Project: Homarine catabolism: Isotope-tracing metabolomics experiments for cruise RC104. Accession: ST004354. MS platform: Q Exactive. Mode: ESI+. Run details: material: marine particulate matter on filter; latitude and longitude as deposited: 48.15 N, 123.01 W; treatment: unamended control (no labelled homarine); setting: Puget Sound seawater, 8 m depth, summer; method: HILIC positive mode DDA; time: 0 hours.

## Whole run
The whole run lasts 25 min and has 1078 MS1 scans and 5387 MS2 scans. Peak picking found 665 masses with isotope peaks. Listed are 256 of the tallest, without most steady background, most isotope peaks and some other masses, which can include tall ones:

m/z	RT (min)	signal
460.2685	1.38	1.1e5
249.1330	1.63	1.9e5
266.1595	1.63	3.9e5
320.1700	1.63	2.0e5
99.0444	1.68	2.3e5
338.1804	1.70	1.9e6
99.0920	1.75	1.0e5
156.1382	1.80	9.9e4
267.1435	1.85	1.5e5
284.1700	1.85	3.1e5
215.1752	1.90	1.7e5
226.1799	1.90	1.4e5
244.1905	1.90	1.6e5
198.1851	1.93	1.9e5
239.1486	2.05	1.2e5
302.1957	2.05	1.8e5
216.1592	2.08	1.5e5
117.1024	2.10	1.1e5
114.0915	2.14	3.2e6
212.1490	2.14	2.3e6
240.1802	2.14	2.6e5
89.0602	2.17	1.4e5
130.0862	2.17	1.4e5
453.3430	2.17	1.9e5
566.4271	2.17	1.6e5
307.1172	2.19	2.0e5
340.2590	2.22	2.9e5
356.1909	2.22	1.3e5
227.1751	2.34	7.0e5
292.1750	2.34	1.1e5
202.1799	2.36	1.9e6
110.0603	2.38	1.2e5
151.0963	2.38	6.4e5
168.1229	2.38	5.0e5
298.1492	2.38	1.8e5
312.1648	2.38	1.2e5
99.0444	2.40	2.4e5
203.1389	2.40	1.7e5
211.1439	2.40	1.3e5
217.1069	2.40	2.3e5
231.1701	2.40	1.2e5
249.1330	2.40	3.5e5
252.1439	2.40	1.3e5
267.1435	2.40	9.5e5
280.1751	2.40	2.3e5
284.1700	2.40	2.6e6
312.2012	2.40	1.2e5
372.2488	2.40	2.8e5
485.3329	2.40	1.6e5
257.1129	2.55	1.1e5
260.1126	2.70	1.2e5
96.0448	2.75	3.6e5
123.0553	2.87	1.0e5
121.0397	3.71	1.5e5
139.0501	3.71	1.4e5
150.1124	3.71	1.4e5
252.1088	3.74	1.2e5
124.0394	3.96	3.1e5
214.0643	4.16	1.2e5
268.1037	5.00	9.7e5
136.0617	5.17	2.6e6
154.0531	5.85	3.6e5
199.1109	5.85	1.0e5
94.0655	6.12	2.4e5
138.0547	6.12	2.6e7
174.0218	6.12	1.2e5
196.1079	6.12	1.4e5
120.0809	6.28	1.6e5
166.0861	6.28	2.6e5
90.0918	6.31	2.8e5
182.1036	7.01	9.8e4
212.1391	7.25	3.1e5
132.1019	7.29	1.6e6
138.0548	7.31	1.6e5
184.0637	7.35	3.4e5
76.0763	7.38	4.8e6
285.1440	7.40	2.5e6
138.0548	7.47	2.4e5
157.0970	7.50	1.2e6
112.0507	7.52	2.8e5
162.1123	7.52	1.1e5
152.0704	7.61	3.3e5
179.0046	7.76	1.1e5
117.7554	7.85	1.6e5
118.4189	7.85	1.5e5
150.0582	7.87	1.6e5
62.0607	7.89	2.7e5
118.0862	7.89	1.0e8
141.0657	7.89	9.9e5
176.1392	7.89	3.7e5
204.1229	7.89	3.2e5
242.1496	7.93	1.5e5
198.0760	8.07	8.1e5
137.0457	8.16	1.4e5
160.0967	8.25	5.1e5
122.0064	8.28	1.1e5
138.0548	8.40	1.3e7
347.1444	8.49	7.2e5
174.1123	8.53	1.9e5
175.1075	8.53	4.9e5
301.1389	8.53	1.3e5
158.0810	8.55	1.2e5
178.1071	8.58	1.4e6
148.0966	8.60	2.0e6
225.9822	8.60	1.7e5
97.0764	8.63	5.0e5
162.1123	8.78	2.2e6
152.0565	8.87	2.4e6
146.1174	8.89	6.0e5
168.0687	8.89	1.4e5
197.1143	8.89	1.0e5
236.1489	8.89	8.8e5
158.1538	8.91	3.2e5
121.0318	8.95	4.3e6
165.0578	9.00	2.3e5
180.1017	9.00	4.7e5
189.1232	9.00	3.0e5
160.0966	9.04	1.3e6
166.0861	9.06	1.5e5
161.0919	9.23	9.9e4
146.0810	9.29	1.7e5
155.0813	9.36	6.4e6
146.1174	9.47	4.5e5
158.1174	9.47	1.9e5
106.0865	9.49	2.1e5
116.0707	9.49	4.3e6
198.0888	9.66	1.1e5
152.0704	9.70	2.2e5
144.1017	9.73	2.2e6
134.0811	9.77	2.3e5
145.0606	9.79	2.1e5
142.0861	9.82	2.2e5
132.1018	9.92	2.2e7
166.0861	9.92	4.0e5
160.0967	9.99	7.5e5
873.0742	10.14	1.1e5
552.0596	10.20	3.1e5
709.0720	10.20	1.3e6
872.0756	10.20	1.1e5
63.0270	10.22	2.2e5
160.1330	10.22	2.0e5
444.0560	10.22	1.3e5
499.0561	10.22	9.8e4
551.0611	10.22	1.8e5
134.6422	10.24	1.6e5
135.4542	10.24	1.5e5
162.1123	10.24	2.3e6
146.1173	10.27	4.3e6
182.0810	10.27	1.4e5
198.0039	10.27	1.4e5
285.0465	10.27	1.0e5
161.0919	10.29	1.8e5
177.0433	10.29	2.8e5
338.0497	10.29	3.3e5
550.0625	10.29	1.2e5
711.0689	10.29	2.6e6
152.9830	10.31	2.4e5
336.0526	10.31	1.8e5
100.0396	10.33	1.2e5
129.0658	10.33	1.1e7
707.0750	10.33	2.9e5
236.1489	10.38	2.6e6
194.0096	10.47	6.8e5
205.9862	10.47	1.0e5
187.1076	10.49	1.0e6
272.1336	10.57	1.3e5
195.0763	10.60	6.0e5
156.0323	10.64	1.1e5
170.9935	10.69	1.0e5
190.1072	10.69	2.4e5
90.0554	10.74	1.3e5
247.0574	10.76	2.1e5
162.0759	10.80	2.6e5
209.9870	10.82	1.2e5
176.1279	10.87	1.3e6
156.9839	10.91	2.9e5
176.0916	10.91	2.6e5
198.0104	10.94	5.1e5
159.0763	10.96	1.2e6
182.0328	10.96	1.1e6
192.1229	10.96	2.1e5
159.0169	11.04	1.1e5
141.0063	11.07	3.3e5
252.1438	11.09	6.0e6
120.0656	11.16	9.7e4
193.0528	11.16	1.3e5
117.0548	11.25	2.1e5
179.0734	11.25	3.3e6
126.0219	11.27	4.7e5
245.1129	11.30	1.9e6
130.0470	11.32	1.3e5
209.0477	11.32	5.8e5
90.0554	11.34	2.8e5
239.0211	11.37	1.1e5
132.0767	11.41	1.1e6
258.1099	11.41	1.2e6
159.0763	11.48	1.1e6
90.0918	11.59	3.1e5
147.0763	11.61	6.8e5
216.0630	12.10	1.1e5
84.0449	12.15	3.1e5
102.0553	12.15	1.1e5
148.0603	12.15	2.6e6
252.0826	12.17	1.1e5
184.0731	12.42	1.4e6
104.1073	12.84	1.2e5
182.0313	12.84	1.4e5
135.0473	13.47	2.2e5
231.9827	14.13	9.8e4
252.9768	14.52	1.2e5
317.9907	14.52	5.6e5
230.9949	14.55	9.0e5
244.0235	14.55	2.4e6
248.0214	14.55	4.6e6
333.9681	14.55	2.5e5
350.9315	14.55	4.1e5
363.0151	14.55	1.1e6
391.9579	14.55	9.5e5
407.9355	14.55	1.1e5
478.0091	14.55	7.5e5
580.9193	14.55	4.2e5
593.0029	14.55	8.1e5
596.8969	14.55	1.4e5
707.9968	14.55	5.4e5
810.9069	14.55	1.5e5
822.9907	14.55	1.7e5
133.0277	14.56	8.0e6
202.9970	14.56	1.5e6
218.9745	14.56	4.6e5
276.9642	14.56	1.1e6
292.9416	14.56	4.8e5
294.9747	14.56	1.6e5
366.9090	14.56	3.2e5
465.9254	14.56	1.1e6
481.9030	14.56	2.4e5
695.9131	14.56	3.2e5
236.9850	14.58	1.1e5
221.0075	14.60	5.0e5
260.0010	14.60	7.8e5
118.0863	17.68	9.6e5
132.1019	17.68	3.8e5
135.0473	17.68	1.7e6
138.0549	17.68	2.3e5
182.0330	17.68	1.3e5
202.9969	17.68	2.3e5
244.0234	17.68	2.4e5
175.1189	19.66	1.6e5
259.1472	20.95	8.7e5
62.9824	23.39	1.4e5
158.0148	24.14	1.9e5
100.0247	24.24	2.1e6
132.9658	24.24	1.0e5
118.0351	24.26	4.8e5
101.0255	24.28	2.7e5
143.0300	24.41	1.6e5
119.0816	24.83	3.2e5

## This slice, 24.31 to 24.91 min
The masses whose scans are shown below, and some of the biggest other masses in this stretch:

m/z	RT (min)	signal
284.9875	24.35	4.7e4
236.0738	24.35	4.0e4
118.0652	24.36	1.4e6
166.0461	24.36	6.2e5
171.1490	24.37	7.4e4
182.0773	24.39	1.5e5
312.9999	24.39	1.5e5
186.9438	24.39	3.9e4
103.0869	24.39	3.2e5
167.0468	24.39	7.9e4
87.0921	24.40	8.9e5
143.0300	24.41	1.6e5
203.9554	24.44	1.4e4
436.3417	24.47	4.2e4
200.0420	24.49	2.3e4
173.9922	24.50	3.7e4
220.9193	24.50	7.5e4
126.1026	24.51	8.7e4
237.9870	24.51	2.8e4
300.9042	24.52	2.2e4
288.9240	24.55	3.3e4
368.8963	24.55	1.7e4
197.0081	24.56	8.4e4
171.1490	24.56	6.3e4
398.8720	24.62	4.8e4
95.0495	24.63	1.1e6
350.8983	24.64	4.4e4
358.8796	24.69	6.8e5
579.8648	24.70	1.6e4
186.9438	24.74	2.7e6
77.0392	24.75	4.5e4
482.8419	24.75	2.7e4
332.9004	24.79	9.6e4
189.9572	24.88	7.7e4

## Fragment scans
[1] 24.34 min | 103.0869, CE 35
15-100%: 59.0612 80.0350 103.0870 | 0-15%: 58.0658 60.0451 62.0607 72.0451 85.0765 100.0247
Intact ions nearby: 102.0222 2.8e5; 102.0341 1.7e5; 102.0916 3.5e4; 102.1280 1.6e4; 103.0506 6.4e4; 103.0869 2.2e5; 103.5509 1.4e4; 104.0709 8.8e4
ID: Ion C4H11N2O+, likely [M+H]+ of C4H10N2O; structure open. A better scan would help confirm this.
Peak assignments:
  103.0870 C4H11N2O+ precursor
  85.0765 C4H9N2+
  72.0451 C3H6NO+
  62.0607 C2H8NO+
  60.0451 C2H6NO+
  59.0612 C2H7N2+
  58.0658 C3H8N+
Possible structures for C4H10N2O [M+H]+ (probability):
  2,5-dimethyl-1,3,4-oxadiazolidine, CC1NNC(C)O1, p=8%
  3,5-dimethyl-1,2,4-oxadiazolidine, CC1NOC(C)N1, p=3%
  something else, p=89%

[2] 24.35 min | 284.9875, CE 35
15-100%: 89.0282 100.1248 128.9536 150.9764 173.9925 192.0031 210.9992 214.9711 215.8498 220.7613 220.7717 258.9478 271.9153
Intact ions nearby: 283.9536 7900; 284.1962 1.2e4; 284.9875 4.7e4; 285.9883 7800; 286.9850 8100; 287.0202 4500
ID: Likely inorganic or metal-containing ion.

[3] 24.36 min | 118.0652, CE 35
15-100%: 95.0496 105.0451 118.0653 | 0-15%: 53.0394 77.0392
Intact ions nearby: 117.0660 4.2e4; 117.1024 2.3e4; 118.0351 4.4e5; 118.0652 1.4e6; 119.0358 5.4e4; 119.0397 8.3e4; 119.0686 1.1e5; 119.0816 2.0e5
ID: Ion formula probably C8H8N+.

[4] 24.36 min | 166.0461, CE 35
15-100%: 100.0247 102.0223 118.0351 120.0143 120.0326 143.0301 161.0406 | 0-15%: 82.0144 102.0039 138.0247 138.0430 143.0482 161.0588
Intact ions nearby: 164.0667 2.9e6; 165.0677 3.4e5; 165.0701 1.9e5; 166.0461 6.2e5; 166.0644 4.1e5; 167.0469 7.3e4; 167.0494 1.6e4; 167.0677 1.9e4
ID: Reads as magnesium adduct ion (MgC5H8N3O2+).

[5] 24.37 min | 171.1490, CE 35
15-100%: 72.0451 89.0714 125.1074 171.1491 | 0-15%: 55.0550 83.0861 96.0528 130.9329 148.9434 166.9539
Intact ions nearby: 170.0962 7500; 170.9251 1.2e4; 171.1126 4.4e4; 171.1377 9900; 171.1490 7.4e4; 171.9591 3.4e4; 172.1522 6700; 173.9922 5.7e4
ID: Tentatively 3-Cyclohexyl-1,1-dimethylurea, CN(C)C(=O)NC1CCCCC1 (C9H18N2O, [M+H]+).
Peak assignments:
  171.1491 C9H19N2O+ precursor
  125.1074 C7H13N2+
  89.0714 C3H9N2O+
  83.0861 C6H11+
  72.0451 C3H6NO+
  55.0550 C4H7+
Possible structures for C9H18N2O [M+H]+ (probability):
  3-Cyclohexyl-1,1-dimethylurea, CN(C)C(=O)NC1CCCCC1, p=65%
  something else, p=35%

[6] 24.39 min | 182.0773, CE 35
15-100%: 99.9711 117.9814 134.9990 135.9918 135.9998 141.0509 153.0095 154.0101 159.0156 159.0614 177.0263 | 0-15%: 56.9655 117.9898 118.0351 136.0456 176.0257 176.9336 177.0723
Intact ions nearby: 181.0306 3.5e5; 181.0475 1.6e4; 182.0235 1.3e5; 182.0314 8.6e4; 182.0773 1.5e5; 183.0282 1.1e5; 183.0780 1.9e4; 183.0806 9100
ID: Reads as magnesium adduct ion (MgC6H12N3O2+). The spectrum may be mixed.

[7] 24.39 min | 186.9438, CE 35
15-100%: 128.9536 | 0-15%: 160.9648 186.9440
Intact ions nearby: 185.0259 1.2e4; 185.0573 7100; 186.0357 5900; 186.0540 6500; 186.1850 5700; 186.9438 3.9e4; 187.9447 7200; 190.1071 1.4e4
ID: Likely inorganic or metal-containing ion.

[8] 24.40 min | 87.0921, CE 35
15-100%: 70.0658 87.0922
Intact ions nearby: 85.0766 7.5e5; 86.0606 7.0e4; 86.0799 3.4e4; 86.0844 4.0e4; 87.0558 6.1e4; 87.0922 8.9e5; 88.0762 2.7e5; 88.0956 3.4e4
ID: Ion C4H11N2+, likely [M+H]+ of C4H10N2; structure open.
Peak assignments:
  87.0922 C4H11N2+ precursor
  70.0658 C4H8N+
Possible structures for C4H10N2 [M+H]+ (probability):
  2-methylprop-1-ene-1,1-diamine, CC(C)=C(N)N, p=11%
  1-imino-2-methylpropan-2-amine, CC(C)(N)C=N, p=4%
  but-3-ene-1,1-diamine, C=CCC(N)N, p=4%
  2-(methylideneamino)propan-2-amine, C=NC(C)(C)N, p=4%
  pyrrolidin-3-amine, NC1CCNC1, p=3%
  something else, p=74%

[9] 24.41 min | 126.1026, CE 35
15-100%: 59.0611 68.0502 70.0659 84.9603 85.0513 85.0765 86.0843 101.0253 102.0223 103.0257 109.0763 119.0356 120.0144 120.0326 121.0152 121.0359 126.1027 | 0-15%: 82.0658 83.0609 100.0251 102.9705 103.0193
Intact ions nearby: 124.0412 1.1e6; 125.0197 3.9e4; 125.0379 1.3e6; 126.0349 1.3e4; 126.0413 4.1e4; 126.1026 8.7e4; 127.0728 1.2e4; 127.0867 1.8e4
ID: Ion C6H12N3+, likely [M+H]+ of C6H11N3; structure open.

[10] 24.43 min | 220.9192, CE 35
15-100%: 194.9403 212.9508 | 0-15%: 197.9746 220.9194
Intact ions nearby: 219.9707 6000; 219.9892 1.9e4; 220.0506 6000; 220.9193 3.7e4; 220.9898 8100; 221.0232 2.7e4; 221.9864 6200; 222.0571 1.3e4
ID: Likely inorganic or metal-containing ion.

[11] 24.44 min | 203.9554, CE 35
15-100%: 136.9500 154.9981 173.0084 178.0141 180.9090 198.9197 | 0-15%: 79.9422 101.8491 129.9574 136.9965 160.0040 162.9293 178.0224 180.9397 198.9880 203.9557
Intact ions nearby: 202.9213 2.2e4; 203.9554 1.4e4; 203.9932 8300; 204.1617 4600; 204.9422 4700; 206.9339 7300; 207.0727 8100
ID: Likely inorganic or metal-containing ion. A better scan would help confirm this.

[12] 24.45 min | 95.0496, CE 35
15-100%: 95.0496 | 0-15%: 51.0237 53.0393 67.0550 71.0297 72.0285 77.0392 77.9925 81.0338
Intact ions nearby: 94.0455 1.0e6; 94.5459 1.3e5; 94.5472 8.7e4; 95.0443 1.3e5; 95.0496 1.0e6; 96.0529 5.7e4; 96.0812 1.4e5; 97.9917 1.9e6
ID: Neutral losses: H2O to 77.0392, CO to 67.0550, C2H2O to 53.0393. Fragments with one fitting formula: 81.0338 C5H5O+, 77.0392 C6H5+.

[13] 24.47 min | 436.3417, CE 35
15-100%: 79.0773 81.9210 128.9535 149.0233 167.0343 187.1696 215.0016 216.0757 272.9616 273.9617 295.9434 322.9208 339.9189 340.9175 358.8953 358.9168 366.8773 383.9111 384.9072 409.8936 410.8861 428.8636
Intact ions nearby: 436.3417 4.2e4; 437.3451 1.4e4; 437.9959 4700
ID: Ion formula probably C26H46NO4+. Much of the strong signal is not assigned to this ion.

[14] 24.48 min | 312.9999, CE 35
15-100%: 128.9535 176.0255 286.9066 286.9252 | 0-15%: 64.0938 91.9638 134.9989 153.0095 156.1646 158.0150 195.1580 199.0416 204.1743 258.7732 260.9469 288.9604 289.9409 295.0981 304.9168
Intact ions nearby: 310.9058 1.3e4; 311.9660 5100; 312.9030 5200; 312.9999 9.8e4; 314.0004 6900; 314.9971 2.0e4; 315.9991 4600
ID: Likely inorganic or metal-containing ion.

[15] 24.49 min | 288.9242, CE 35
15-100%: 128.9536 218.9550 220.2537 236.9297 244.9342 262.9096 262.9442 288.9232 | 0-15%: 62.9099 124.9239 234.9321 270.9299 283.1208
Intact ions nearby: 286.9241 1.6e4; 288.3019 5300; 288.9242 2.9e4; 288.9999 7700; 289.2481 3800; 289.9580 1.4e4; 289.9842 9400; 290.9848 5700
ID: Likely inorganic or metal-containing ion.

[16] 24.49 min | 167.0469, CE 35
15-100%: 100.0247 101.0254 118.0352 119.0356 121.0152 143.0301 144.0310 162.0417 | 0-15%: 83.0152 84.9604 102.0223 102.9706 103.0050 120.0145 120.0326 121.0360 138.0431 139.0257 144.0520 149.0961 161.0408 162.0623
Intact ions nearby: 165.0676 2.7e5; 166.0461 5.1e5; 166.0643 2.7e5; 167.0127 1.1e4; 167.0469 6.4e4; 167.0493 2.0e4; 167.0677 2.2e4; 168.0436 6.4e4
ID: No annotation.

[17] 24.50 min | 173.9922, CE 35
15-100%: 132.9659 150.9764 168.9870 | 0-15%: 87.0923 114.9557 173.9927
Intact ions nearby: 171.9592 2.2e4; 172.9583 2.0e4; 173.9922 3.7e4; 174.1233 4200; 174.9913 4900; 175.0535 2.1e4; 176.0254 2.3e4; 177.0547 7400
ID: Likely inorganic or metal-containing ion.

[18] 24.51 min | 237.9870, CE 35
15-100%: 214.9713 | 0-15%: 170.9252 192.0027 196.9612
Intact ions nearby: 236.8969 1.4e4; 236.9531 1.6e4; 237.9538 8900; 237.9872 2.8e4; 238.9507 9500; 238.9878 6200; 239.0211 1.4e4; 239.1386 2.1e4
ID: Likely inorganic or metal-containing ion.

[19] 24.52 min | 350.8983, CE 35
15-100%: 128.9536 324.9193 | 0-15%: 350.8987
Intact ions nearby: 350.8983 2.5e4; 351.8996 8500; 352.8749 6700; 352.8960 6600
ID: Likely inorganic or metal-containing ion.

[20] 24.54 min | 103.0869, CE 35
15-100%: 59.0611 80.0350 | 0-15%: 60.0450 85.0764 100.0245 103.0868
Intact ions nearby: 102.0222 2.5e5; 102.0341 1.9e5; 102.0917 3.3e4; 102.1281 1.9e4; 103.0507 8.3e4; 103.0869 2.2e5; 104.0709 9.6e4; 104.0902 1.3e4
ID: Ion C4H11N2O+, likely [M+H]+ of C4H10N2O; structure open.
Peak assignments:
  103.0868 C4H11N2O+ precursor
  85.0764 C4H9N2+
  60.0450 C2H6NO+
  59.0611 C2H7N2+
Possible structures for C4H10N2O [M+H]+ (probability):
  2,5-dimethyl-1,3,4-oxadiazolidine, CC1NNC(C)O1, p=9%
  3,5-dimethyl-1,2,4-oxadiazolidine, CC1NOC(C)N1, p=3%
  something else, p=88%

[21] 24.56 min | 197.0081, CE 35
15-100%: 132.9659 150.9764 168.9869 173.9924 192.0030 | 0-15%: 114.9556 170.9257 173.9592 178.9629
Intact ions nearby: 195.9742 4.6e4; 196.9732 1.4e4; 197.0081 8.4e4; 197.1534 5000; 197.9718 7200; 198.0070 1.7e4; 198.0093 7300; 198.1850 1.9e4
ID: Likely inorganic or metal-containing ion.

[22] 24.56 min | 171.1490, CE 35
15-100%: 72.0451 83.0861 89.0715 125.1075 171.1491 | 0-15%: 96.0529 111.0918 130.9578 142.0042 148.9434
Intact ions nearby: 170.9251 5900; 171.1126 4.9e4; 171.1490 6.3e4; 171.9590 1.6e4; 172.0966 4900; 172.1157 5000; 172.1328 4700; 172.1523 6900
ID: Tentatively 3-Cyclohexyl-1,1-dimethylurea, CN(C)C(=O)NC1CCCCC1 (C9H18N2O, [M+H]+).
Peak assignments:
  171.1491 C9H19N2O+ precursor
  125.1075 C7H13N2+
  111.0918 C6H11N2+
  89.0715 C3H9N2O+
  83.0861 C6H11+
  72.0451 C3H6NO+
Possible structures for C9H18N2O [M+H]+ (probability):
  3-Cyclohexyl-1,1-dimethylurea, CN(C)C(=O)NC1CCCCC1, p=65%
  something else, p=35%

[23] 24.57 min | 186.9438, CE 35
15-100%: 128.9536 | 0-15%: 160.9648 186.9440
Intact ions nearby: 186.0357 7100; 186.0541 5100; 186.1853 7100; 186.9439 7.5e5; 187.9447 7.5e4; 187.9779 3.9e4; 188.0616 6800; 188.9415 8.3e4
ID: Likely inorganic or metal-containing ion.

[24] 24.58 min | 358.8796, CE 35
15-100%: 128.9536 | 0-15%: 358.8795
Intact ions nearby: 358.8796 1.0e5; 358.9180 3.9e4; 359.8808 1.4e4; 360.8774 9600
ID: Likely inorganic or metal-containing ion.

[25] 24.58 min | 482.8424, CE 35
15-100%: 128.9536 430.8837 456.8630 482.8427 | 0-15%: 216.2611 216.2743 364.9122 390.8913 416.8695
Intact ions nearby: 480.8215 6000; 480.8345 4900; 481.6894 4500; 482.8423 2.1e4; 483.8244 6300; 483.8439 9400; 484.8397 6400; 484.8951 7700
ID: Likely inorganic or metal-containing ion.

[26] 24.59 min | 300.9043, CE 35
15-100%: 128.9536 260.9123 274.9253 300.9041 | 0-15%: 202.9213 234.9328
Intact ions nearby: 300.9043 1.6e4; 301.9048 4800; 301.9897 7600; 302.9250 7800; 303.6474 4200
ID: Likely inorganic or metal-containing ion.

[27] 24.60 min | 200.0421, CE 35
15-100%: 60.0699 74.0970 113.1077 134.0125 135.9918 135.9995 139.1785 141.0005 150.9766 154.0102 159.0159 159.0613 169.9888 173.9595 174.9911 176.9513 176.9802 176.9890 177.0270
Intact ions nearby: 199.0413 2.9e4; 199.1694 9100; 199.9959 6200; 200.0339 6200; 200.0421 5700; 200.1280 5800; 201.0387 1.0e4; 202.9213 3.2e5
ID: Not annotated. The spectrum may be mixed.

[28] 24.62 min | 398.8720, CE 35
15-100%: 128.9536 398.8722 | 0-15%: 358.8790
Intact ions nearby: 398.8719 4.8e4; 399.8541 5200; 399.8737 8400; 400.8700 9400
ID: Likely inorganic or metal-containing ion.

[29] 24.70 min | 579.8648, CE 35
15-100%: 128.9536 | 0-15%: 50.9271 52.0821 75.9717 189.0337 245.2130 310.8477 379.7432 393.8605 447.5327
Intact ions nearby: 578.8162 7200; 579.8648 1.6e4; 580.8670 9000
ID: Likely inorganic or metal-containing ion.

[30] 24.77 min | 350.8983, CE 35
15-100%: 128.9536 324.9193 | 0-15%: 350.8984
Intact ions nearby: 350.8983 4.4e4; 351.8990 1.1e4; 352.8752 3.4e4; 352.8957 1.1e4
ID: Likely inorganic or metal-containing ion.

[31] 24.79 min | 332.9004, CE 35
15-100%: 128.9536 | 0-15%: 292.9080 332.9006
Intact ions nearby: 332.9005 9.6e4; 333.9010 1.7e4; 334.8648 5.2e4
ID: Likely inorganic or metal-containing ion.

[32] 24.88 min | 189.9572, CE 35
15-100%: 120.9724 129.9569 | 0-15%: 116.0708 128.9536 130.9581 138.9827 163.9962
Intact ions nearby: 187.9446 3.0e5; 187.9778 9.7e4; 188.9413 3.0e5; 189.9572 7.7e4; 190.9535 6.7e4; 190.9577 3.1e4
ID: Likely inorganic or metal-containing ion.

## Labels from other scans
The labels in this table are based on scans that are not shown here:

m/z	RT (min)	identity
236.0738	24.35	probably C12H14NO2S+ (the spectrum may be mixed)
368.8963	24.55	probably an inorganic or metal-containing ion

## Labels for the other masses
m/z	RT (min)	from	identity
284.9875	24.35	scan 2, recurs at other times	probably an inorganic or metal-containing ion (perhaps background, or a peak's tail)
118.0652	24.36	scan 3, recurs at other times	tentatively C8H8N+ (perhaps background, or a peak's tail)
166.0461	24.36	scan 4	probably a magnesium adduct ion
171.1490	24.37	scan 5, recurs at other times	tentatively 3-Cyclohexyl-1,1-dimethylurea, C9H18N2O [M+H]+ (perhaps background, or a peak's tail)
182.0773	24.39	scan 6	probably a magnesium adduct ion
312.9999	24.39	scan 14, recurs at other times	probably an inorganic or metal-containing ion (perhaps background, or a peak's tail)
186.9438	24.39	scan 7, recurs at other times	probably an inorganic or metal-containing ion (perhaps background, or a peak's tail)
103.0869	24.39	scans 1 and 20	probably C4H10N2O [M+H]+
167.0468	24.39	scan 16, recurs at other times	unlabelled (perhaps background, or a peak's tail)
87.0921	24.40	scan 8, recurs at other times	probably C4H10N2 [M+H]+ (perhaps background, or a peak's tail)
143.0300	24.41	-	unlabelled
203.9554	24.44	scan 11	probably an inorganic or metal-containing ion
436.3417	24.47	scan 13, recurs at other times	tentatively C26H46NO4+ (the spectrum may be mixed) (perhaps background, or a peak's tail)
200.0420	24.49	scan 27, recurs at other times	unlabelled (perhaps background, or a peak's tail)
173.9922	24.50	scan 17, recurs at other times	probably an inorganic or metal-containing ion (perhaps background, or a peak's tail)
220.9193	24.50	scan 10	probably an inorganic or metal-containing ion
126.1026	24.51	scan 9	probably C6H11N3 [M+H]+
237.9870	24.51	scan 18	probably an inorganic or metal-containing ion
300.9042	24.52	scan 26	probably an inorganic or metal-containing ion
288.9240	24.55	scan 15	probably an inorganic or metal-containing ion
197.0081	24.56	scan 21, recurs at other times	probably an inorganic or metal-containing ion (perhaps background, or a peak's tail)
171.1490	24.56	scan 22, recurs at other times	tentatively 3-Cyclohexyl-1,1-dimethylurea, C9H18N2O [M+H]+ (perhaps background, or a peak's tail)
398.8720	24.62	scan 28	probably an inorganic or metal-containing ion
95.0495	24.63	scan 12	unlabelled
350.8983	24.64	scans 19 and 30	probably an inorganic or metal-containing ion
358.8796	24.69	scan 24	probably an inorganic or metal-containing ion
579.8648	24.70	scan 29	probably an inorganic or metal-containing ion
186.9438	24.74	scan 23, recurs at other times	probably an inorganic or metal-containing ion (perhaps background, or a peak's tail)
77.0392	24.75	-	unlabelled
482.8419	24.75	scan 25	probably an inorganic or metal-containing ion
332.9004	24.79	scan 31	probably an inorganic or metal-containing ion
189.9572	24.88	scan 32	probably an inorganic or metal-containing ion